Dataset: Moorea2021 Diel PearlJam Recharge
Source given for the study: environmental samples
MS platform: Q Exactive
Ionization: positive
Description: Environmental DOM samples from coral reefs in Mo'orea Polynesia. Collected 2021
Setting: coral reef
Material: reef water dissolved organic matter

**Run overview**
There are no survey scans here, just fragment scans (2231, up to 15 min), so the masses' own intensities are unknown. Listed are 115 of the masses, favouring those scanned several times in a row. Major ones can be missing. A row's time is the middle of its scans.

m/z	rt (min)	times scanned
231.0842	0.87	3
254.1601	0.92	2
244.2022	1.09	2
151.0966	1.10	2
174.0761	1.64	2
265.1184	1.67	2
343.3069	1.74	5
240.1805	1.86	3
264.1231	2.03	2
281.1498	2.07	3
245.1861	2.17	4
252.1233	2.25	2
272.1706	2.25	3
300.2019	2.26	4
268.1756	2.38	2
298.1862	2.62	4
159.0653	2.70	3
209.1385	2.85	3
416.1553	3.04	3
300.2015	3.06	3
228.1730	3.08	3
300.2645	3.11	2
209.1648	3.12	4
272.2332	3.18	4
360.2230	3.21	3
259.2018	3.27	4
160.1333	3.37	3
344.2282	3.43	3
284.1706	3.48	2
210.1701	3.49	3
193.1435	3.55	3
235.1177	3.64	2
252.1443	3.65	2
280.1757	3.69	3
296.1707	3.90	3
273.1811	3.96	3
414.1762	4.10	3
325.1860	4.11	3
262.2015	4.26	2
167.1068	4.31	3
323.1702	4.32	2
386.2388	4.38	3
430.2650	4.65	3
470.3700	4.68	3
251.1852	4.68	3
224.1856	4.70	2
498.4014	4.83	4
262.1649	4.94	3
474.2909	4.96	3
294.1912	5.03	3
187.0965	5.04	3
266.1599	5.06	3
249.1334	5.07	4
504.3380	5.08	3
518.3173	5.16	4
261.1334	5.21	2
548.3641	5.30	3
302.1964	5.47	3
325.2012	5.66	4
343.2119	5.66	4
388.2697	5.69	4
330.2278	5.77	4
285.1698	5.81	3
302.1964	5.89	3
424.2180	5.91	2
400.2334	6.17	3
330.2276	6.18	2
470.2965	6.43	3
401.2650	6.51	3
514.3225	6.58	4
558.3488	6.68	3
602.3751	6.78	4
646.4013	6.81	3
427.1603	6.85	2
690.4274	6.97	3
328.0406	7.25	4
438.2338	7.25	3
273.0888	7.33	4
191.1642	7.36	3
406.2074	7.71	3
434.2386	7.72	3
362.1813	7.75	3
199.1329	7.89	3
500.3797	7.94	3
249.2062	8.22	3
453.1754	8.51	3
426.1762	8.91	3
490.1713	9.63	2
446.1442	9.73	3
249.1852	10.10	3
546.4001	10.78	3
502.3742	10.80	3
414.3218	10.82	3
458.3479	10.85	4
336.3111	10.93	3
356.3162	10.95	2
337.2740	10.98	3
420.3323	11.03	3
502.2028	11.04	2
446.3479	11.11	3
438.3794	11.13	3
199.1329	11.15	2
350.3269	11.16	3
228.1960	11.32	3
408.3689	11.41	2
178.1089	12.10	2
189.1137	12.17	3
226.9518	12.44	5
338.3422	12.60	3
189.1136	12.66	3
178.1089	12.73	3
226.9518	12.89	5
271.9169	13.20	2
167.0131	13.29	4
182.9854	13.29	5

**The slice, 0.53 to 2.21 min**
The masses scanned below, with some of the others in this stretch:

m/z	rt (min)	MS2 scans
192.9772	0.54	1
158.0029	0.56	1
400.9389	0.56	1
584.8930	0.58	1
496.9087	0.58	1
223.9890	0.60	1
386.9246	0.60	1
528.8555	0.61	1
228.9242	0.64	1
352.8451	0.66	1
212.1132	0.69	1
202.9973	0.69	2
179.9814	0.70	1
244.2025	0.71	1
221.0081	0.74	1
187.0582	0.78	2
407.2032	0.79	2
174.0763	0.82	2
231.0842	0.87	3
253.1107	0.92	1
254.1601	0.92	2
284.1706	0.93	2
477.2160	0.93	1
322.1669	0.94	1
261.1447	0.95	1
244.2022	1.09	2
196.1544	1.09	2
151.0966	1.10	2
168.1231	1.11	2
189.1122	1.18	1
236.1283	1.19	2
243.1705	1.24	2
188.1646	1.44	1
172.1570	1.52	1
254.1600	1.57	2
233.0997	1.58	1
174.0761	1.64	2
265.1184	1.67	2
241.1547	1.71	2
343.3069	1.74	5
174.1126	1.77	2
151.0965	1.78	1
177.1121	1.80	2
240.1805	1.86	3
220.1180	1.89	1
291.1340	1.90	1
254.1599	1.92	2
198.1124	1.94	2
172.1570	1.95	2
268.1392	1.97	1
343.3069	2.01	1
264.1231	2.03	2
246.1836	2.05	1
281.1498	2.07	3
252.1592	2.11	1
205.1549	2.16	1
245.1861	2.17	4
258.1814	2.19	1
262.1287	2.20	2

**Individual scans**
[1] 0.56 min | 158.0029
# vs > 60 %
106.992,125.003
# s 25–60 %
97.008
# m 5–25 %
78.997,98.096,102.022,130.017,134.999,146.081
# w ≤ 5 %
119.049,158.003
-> No formula scored well. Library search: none.

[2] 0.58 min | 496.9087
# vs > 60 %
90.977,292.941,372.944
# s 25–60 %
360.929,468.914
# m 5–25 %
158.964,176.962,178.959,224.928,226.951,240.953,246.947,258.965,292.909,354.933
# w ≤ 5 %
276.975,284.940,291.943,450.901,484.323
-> Reads as inorganic or metal-containing ion. Estimated probability 0.80.

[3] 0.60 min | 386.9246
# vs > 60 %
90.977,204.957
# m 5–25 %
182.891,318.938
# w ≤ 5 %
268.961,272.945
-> Reads as inorganic or metal-containing ion. Estimated probability 0.80.

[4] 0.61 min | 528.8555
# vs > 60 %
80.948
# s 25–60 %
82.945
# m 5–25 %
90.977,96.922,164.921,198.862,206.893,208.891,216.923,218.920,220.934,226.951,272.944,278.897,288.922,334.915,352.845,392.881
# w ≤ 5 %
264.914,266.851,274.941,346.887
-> Reads as inorganic or metal-containing ion. Estimated probability 0.80.

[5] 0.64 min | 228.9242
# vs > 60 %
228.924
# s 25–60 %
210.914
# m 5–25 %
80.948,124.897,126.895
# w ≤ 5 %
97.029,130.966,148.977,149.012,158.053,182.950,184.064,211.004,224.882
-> Reads as inorganic or metal-containing ion. Estimated probability 0.80.

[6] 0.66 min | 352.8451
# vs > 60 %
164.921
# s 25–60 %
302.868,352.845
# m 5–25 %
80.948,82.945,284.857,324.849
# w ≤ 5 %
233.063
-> Reads as inorganic or metal-containing ion. Estimated probability 0.80.

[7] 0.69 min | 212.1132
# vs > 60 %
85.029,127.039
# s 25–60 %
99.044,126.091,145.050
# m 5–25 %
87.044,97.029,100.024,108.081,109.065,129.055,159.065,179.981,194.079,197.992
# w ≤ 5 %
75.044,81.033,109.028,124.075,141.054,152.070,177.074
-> C7H18NO6+; most likely C7H14O6 as [M+NH4]+. No structure assigned. Estimated probability 0.95.
Peaks:
- 159.065: C7H11O4+ (loss of 2 H2O + NH3)
- 145.050: C6H9O4+
- 129.055: C6H9O3+
- 127.039: C6H7O3+
- 99.044: C5H7O2+
- 97.029: C5H5O2+
- 87.044: C4H7O2+
- 85.029: C4H5O2+
- 81.033: C5H5O+

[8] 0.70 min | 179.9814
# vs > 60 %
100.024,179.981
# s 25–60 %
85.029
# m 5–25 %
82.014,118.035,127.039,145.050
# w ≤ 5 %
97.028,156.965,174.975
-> Neutral losses: SO3 to 100.024. No formula scored well. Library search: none.

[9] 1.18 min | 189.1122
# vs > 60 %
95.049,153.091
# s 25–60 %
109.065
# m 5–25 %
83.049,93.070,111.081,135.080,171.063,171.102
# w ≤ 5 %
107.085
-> The ion is C9H17O4+. Estimated probability 1.00.
Peaks:
- 171.102: C9H15O3+ (loss of H2O)
- 153.091: C9H13O2+ (loss of 2 H2O)
- 135.080: C9H11O+ (loss of 3 H2O)
- 111.081: C7H11O+ (loss of C2H6O3)
- 109.065: C7H9O+
- 95.049: C6H7O+
- 93.070: C7H9+
- 83.049: C5H7O+

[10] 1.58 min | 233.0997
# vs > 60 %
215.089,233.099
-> Tentative composition C8H18NaO6+. This scan alone may not settle the call. Estimated probability 0.75.
Peaks:
- 233.099: C8H18NaO6+ precursor
- 215.089: C8H16NaO5+ (loss of H2O)

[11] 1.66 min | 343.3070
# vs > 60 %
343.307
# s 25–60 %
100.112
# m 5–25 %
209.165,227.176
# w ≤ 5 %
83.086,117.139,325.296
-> Tentatively N,N'-bis(6-aminohexyl)hexanediamide, NCCCCCCNC(=O)CCCCC(=O)NCCCCCCN (C18H38N4O2, [M+H]+). Estimated probability 0.58.
Candidates for C18H38N4O2 [M+H]+, with the chance of each:
- N,N'-bis(6-aminohexyl)hexanediamide, NCCCCCCNC(=O)CCCCC(=O)NCCCCCCN (0.58)
- something else (0.42)
Peaks:
- 343.307: C18H39N4O2+ precursor
- 227.176: C12H23N2O2+
- 100.112: C6H14N+

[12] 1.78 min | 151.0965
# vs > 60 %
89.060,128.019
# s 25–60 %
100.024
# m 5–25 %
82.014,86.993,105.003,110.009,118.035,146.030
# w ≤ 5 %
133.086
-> The ion is C6H15O4+. Much of the strong signal is not assigned to this ion.

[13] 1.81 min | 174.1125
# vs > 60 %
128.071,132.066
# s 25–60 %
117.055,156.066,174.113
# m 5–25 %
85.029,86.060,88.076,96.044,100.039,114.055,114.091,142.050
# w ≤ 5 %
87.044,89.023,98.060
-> C8H16NO3+; most likely C8H15NO3 as [M+H]+. No structure assigned. Estimated probability 0.89.
Peaks:
- 174.113: C8H16NO3+ precursor
- 132.066: C5H10NO3+ (loss of C3H6)
- 128.071: C6H10NO2+ (loss of C2H6O)
- 117.055: C5H9O3+ (loss of C3H7N)
- 114.091: C6H12NO+ (loss of C2H4O2)
- 114.055: C5H8NO2+ (loss of C3H8O)
- 100.039: C4H6NO2+ (loss of C4H10O)
- 96.044: C5H6NO+
- 88.076: C4H10NO+ (loss of C4H6O2)
- 86.060: C4H8NO+ (loss of C4H8O2)
- 85.029: C4H5O2+ (loss of C4H11NO)

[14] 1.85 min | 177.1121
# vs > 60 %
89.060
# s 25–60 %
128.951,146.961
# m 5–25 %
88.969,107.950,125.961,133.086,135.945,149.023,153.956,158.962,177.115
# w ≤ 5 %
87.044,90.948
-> The ion is C8H17O4+.

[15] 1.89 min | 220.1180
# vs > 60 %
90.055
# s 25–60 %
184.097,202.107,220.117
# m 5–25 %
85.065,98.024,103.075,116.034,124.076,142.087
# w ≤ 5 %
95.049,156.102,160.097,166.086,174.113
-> C9H17NO5, seen as [M+H]+. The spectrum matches pantothenic acid, CC(C)(CO)C(O)C(=O)NCCC(=O)O (MSI level 2).
Peaks:
- 220.117: C9H18NO5+ precursor
- 202.107: C9H16NO4+ (loss of H2O)
- 184.097: C9H14NO3+ (loss of 2 H2O)
- 174.113: C8H16NO3+ (loss of CH2O2)
- 166.086: C9H12NO2+ (loss of 3 H2O)
- 160.097: C7H14NO3+ (*CNC(=O)C(O)C(C)(C)CO)
- 156.102: C8H14NO2+ (loss of CH2O2 + H2O)
- 142.087: C7H12NO2+ (loss of C2H6O3)
- 124.076: C7H10NO+
- 116.034: C4H6NO3+ (*C(=O)NCCC(=O)O)
- 103.075: C5H11O2+ (*C(O)C(C)(C)CO)
- 98.024: C4H4NO2+
- 95.049: C6H7O+
- 90.055: C3H8NO2+
- 85.065: C5H9O+

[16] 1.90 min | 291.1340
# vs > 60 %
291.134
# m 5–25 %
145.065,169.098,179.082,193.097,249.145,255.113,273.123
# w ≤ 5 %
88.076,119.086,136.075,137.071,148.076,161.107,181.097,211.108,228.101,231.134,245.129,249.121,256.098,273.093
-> C15H19N2O4+; most likely C15H18N2O4 as [M+H]+. No structure assigned. Estimated probability 0.72.
Peaks:
- 291.134: C15H19N2O4+ precursor
- 273.123: C15H17N2O3+ (loss of H2O)
- 256.098: C15H14NO3+ (loss of H2O + NH3)
- 255.113: C15H15N2O2+ (loss of 2 H2O)
- 245.129: C14H17N2O2+ (loss of CH2O2)
- 228.101: C14H14NO2+ (loss of CH5NO2)
- 211.108: C10H15N2O3+ (loss of C5H4O)
- 193.097: C10H13N2O2+ (loss of C5H6O2)
- 181.097: C9H13N2O2+
- 179.082: C9H11N2O2+
- 169.098: C8H13N2O2+
- 161.107: C10H13N2+
- 148.076: C9H10NO+
- 145.065: C10H9O+
- 137.071: C7H9N2O+
- 136.075: C8H10NO+
- 119.086: C9H11+
- 88.076: C4H10NO+

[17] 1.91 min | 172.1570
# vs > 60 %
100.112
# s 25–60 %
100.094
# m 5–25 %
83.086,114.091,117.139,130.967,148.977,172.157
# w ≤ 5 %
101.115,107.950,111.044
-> By mass alone: 117.139 C6H17N2+, 114.091 C6H12NO+, 100.112 C6H14N+. No formula scored well. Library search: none.

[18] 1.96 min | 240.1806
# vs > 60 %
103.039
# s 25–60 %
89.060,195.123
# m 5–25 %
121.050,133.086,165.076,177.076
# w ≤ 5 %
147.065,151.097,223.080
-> C10H26NO5+; most likely C10H22O5 as [M+NH4]+. No structure assigned. Estimated probability 0.81.
Peaks:
- 195.123: C8H19O5+ (loss of C2H7N)
- 151.097: C6H15O4+ (loss of C4H11NO)
- 121.050: C4H9O4+
- 103.039: C4H7O3+
- 89.060: C4H9O2+

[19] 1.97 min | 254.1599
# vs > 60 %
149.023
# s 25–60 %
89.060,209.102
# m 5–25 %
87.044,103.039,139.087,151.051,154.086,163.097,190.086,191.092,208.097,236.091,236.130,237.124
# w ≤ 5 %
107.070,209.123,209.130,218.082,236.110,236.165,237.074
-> Tentative composition C10H24NO6+.

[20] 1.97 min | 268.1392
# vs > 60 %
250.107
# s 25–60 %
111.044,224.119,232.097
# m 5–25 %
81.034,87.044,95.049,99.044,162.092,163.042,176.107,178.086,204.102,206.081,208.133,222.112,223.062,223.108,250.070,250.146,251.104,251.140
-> Tentative composition C10H22NO7+. This spectrum alone may not be enough to confirm it.

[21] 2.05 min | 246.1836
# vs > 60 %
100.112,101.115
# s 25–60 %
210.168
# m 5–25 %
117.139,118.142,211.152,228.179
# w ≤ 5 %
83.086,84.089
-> By mass alone: 100.112 C6H14N+. No formula scored well. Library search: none.

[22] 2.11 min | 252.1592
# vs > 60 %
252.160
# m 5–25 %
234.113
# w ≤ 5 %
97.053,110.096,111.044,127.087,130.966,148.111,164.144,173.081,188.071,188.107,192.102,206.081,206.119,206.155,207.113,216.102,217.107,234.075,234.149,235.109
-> Tentative composition C14H22NO3+.

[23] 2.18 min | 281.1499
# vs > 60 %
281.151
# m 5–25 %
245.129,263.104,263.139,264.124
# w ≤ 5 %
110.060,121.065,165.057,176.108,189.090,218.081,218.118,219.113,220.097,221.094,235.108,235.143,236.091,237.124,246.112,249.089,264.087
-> Tentative composition C14H21N2O4+. Estimated probability 0.90.
Peaks:
- 281.151: C14H21N2O4+ precursor
- 264.124: C14H18NO4+ (loss of NH3)
- 263.139: C14H19N2O3+ (loss of H2O)
- 246.112: C14H16NO3+ (loss of H2O + NH3)
- 245.129: C14H17N2O2+ (loss of 2 H2O)
- 237.124: C12H17N2O3+ (loss of C2H4O)
- 236.091: C12H14NO4+ (loss of C2H7N)
- 235.108: C12H15N2O3+ (loss of C2H6O)
- 220.097: C12H14NO3+ (loss of C2H7NO)
- 219.113: C12H15N2O2+ (loss of C2H6O2)
- 218.118: C13H16NO2+ (loss of CH5NO2)
- 218.081: C12H12NO3+
- 176.108: C11H14NO+
- 165.057: C12H7N+•
- 121.065: C8H9O+
- 110.060: C6H8NO+

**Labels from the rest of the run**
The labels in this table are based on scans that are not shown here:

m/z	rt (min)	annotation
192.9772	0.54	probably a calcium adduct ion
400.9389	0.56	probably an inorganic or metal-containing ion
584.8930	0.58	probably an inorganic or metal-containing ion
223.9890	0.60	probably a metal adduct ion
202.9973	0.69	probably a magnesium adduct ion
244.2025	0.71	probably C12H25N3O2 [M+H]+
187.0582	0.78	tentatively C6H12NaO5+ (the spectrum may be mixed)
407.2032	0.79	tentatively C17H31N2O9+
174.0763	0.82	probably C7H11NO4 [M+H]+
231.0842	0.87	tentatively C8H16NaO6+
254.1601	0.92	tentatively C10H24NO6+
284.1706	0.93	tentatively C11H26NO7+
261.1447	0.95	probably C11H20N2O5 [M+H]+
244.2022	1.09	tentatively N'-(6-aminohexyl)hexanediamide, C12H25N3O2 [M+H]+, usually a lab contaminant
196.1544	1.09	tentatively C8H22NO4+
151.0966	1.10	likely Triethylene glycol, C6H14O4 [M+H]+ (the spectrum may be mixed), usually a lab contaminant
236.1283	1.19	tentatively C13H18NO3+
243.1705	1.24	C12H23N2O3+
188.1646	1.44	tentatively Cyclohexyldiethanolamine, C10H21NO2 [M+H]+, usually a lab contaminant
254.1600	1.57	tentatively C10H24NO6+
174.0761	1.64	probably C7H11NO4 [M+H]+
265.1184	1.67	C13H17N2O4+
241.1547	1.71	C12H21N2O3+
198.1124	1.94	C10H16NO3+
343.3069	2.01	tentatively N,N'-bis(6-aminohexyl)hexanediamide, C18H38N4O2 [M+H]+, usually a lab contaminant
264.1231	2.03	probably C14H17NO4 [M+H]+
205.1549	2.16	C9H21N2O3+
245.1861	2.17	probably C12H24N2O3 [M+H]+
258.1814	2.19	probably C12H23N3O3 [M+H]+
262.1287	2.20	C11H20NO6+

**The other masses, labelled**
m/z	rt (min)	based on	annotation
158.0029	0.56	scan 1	not assigned
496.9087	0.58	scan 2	probably an inorganic or metal-containing ion
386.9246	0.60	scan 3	probably an inorganic or metal-containing ion
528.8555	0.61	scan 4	probably an inorganic or metal-containing ion
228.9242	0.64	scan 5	probably an inorganic or metal-containing ion
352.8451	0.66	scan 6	probably an inorganic or metal-containing ion
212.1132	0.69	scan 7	probably C7H14O6 [M+NH4]+
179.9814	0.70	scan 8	not assigned
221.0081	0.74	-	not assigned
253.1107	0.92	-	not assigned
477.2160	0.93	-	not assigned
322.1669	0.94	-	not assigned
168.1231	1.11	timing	probably [M+NH4]+ of the molecule that gives 151.0966 (likely Triethylene glycol), usually a lab contaminant
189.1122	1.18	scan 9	C9H17O4+
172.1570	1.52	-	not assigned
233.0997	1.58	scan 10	tentatively C8H18NaO6+
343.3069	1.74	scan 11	tentatively N,N'-bis(6-aminohexyl)hexanediamide, C18H38N4O2 [M+H]+, usually a lab contaminant
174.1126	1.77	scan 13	probably C8H15NO3 [M+H]+
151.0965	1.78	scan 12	probably C6H15O4+ (the spectrum may be mixed)
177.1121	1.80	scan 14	probably C8H17O4+
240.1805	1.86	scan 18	probably C10H22O5 [M+NH4]+
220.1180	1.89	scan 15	putatively pantothenic acid, C9H17NO5 [M+H]+
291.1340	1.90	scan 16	probably C15H18N2O4 [M+H]+
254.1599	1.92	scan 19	tentatively C10H24NO6+
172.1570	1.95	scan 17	not assigned
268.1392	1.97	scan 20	tentatively C10H22NO7+
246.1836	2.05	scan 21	not assigned
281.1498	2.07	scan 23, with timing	probably [M+NH4]+ of the molecule that gives 264.1231 (C14H17NO4)
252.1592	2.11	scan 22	tentatively C14H22NO3+

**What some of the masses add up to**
- At 1.10 min, 2 masses probably come from one molecule, likely Triethylene glycol (C6H14O4), usually a lab contaminant: 151.0966 [M+H]+ and 168.1231 [M+NH4]+.
- At 2.03 min, 2 masses probably come from one molecule, C14H17NO4: 264.1231 [M+H]+ and 281.1498 [M+NH4]+.